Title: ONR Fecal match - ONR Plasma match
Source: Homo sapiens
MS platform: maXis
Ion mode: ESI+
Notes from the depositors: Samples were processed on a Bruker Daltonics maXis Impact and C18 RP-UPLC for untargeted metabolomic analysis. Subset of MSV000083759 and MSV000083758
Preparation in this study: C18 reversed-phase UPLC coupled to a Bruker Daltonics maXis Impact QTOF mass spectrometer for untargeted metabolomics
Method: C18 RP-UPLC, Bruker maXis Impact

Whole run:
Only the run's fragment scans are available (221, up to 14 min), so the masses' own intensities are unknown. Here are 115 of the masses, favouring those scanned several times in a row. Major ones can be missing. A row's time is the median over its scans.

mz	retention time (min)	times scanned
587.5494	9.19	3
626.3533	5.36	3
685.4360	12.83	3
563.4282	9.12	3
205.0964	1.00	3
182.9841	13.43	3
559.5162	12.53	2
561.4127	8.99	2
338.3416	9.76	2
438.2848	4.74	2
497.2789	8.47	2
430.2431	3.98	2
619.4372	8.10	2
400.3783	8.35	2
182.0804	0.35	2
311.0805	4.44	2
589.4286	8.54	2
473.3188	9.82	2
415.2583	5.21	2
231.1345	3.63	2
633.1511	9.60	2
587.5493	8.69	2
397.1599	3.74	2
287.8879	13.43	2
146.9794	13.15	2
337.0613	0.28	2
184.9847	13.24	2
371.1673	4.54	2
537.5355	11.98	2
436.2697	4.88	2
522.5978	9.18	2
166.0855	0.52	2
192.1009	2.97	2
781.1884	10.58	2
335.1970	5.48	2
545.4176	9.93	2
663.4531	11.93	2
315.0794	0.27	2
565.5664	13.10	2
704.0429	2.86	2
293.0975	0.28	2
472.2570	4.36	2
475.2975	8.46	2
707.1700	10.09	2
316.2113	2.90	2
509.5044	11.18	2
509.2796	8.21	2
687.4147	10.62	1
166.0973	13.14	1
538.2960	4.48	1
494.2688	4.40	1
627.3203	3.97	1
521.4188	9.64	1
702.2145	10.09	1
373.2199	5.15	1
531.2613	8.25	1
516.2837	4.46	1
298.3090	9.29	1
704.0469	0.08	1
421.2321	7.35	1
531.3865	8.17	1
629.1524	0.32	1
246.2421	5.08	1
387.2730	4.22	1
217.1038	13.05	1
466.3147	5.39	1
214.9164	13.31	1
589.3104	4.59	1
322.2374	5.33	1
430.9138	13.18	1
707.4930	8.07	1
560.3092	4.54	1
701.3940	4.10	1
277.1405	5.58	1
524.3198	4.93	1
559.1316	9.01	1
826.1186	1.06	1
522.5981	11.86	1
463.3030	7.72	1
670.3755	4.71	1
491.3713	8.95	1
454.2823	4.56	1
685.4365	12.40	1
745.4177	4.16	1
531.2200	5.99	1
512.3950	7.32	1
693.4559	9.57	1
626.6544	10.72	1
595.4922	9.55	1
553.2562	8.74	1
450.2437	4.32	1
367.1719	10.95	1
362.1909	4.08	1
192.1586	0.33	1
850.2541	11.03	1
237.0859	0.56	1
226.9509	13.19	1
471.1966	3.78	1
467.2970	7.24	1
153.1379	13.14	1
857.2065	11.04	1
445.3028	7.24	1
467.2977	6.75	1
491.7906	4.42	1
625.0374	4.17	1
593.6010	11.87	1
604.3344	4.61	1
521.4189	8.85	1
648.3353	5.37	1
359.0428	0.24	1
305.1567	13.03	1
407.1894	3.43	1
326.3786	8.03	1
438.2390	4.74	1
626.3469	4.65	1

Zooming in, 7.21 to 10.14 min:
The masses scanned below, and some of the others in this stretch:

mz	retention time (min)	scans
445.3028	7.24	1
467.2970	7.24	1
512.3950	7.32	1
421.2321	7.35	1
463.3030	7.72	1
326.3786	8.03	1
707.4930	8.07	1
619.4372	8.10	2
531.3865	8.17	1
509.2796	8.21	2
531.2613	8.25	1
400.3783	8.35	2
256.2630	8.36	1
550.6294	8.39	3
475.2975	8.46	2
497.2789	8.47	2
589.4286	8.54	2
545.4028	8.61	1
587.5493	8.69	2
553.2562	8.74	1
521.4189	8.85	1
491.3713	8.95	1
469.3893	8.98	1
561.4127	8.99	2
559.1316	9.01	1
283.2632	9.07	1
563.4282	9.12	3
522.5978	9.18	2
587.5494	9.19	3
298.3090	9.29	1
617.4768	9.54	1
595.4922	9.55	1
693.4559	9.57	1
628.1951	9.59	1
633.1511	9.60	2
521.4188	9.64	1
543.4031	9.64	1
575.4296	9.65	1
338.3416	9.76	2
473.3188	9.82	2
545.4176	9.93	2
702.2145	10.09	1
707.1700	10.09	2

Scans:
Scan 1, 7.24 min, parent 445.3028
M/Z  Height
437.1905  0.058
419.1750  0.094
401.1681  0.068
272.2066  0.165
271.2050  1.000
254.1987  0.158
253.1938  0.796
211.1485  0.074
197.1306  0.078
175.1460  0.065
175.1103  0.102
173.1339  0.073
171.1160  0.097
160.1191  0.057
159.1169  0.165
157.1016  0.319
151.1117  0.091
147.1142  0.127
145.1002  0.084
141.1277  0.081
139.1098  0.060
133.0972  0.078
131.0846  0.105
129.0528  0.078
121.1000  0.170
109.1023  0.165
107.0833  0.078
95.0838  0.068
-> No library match. Formula: undetermined. Small ions: 171.1160 C13H15+, 159.1169 C12H15+, 151.1117 C10H15O+, 145.1002 C11H13+, 131.0846 C10H11+.

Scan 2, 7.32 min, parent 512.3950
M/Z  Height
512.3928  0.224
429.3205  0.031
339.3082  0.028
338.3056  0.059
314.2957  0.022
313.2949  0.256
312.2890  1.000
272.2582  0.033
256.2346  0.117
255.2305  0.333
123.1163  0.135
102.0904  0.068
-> C29H54NO6+; most likely C29H53NO6 as [M+H]+. No structure assigned. This scan alone may not settle the call. Confidence 0.71.
Structure candidates for C29H53NO6 [M+H]+, most likely first:
  13% CCCCCCCCCCCCCC(=O)OCCN1C(C)(C)CC(OC(=O)CCC(=O)O)CC1(C)C (in silico)
  87% other

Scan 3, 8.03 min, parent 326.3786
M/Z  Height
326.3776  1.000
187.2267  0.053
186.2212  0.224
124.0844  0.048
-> [M]+ of C22H48N; probably Didecyl-dimethylammonium, CCCCCCCCCC[N+](C)(C)CCCCCCCCCC or a near isomer. Confidence 0.85. Likely class: Organonitrogen compounds.

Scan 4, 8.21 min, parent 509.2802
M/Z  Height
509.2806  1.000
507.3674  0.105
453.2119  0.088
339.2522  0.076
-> Tentative composition C29H43NaO4P+. Another ion of the same compound would help confirm this.

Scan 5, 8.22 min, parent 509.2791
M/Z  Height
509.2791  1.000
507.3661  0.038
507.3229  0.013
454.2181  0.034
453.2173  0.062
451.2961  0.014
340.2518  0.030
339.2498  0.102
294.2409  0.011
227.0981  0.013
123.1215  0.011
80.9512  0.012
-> Tentative composition C29H43NaO4P+. Another ion of the same compound would help confirm this.

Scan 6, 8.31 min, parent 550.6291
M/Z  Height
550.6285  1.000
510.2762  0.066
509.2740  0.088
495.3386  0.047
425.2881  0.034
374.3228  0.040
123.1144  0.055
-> Tentative composition C38H80N+.

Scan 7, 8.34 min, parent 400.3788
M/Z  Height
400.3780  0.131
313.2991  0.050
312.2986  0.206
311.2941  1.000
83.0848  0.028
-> [M]+ of C24H50NO3; a weak lead is 2-hydroxyethyl-dimethyl-(2-octadecanoyloxyethyl)azanium, CCCCCCCCCCCCCCCCCC(=O)OCC[N+](C)(C)CCO or something close to it. Confidence 0.59.

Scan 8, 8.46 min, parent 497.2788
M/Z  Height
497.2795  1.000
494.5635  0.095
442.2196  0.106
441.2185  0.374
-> The ion is C28H43NaO4P+. Another ion of the same compound would help confirm this.

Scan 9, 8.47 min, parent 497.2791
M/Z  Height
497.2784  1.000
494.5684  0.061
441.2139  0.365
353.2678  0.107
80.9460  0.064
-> C28H43NaO4P+; most likely C28H43O4P as [M+Na]+. No structure assigned. Confidence 0.84. Likely class: Organic phosphoric acids and derivatives. Another ion of the same compound would help confirm this.

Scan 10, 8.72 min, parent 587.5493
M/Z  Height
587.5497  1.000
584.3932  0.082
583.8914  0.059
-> The ion is C36H72N2NaO2+. Another ion of the same compound would help confirm this.

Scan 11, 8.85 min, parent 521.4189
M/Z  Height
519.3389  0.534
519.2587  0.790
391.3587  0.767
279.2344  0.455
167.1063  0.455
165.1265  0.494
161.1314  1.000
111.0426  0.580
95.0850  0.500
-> Tentative composition C32H57O5+. This scan alone may not settle the call. Confidence 0.82.

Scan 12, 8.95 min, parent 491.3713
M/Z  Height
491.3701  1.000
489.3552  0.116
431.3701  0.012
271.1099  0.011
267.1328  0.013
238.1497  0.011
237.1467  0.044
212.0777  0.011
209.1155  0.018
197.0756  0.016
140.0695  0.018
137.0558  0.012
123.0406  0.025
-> Tentative composition C28H52NaO5+. Another ion of the same compound would help confirm this. Confidence 0.63.

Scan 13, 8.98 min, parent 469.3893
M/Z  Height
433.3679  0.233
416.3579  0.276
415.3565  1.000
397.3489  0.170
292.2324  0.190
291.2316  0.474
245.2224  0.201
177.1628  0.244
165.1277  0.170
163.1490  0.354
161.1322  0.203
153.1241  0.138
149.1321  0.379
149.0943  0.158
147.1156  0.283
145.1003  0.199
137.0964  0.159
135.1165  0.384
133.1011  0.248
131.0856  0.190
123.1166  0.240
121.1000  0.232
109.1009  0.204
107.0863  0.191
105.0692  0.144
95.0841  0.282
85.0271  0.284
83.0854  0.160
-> Tentative composition C28H53O5+. This scan alone may not settle the call. Confidence 0.68.

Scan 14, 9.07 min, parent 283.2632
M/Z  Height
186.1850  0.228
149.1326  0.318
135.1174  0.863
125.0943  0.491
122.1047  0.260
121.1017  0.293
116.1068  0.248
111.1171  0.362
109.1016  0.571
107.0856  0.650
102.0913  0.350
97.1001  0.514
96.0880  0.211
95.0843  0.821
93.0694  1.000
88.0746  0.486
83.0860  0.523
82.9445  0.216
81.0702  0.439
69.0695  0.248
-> C18H35O2+; most likely C18H34O2 as [M+H]+. No structure assigned. Confidence 0.82.

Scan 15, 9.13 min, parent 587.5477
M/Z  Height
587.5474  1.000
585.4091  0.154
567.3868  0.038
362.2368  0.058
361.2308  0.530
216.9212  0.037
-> The ion is C36H72N2NaO2+. Another ion of the same compound would help confirm this.

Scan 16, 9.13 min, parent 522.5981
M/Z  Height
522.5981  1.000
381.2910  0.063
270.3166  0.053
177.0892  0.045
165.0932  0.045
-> Tentative composition C36H76N+. This scan alone may not settle the call.

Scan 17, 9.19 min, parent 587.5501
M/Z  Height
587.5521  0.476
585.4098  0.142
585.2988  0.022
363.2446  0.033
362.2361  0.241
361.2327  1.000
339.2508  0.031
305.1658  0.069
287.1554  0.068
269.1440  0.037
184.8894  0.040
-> The ion is C36H72N2NaO2+. Another ion of the same compound would help confirm this. Some main peaks are unassigned, so the spectrum may be mixed.

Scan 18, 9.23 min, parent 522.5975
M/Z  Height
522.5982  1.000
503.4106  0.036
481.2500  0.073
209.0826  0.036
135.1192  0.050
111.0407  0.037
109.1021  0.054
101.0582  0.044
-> Tentative composition C36H76N+.

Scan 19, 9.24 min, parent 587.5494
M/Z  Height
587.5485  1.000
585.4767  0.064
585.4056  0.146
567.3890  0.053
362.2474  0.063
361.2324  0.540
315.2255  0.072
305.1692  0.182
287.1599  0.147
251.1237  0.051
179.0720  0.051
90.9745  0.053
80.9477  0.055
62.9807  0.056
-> The ion is C36H72N2NaO2+. Another ion of the same compound would help confirm this.

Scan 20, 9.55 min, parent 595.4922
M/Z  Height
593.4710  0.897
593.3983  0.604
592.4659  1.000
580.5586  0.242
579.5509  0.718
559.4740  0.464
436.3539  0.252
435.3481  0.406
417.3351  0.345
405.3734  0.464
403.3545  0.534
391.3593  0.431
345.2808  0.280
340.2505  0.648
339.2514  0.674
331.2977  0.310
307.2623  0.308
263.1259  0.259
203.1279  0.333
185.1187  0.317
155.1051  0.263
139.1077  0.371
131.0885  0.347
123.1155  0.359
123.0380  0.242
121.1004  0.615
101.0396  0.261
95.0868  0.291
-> Tentative composition C36H67O6+.

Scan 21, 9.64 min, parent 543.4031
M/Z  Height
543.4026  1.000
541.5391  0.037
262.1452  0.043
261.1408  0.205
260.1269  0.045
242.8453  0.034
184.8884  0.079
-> Tentative composition C32H56NaO5+. Another ion of the same compound would help confirm this.

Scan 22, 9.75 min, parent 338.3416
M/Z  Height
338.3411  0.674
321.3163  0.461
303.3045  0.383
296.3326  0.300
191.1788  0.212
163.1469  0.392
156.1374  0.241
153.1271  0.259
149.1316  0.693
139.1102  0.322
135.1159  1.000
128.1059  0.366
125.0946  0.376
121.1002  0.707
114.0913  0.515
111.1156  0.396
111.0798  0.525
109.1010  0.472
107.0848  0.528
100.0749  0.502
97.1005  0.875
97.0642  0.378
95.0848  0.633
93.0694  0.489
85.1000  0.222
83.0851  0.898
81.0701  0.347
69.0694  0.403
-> C22H44NO+; most likely C22H43NO as [M+H]+. No structure assigned. Confidence 0.96. Likely class: Fatty Acyls.

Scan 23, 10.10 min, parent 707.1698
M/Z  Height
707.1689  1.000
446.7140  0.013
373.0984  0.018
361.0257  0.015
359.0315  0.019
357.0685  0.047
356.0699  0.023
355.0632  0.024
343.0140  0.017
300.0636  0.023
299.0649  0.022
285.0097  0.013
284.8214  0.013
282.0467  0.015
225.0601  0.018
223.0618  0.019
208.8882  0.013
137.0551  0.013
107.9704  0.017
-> Reads as siloxane background ion. This scan alone may not settle the call. Confidence 0.93.

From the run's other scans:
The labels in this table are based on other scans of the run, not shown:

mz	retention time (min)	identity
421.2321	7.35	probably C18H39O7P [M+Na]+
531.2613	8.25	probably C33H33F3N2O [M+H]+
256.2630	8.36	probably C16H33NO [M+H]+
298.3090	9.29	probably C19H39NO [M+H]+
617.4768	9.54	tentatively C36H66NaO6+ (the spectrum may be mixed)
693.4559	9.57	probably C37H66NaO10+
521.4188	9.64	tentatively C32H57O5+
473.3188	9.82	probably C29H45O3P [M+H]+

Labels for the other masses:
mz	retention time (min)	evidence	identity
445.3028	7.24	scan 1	unknown
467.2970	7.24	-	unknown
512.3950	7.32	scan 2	probably C29H53NO6 [M+H]+
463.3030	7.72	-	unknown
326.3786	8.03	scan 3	likely Didecyl-dimethylammonium or an isomer, C22H48N [M]+, usually a lab contaminant
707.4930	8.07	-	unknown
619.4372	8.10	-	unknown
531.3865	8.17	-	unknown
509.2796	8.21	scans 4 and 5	tentatively C29H43NaO4P+
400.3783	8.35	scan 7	tentatively 2-hydroxyethyl-dimethyl-(2-octadecanoyloxyethyl)azanium or an isomer, C24H50NO3 [M]+, usually a lab contaminant
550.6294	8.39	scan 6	tentatively C38H80N+
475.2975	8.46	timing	probably [M+H]+ of the molecule that gives 497.2789 (C28H43O4P)
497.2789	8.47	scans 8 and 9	probably C28H43O4P [M+Na]+
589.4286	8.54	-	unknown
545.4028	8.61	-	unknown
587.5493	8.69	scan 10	probably C36H72N2NaO2+
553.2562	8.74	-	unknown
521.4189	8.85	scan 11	tentatively C32H57O5+
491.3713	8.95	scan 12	tentatively C28H52NaO5+
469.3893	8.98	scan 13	tentatively C28H53O5+
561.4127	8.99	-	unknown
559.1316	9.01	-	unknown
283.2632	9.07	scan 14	probably C18H34O2 [M+H]+
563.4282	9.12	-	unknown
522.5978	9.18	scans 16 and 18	tentatively C36H76N+
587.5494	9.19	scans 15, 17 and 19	probably C36H72N2NaO2+
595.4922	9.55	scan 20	tentatively C36H67O6+
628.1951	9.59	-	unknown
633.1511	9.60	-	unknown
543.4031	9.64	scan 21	tentatively C32H56NaO5+
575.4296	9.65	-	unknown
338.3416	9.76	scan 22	probably C22H43NO [M+H]+
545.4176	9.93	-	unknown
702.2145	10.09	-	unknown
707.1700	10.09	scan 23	probably a siloxane background ion

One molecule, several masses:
- At 8.47 min, 2 masses probably come from one molecule, C28H43O4P: 497.2789 [M+Na]+ and 475.2975 [M+H]+.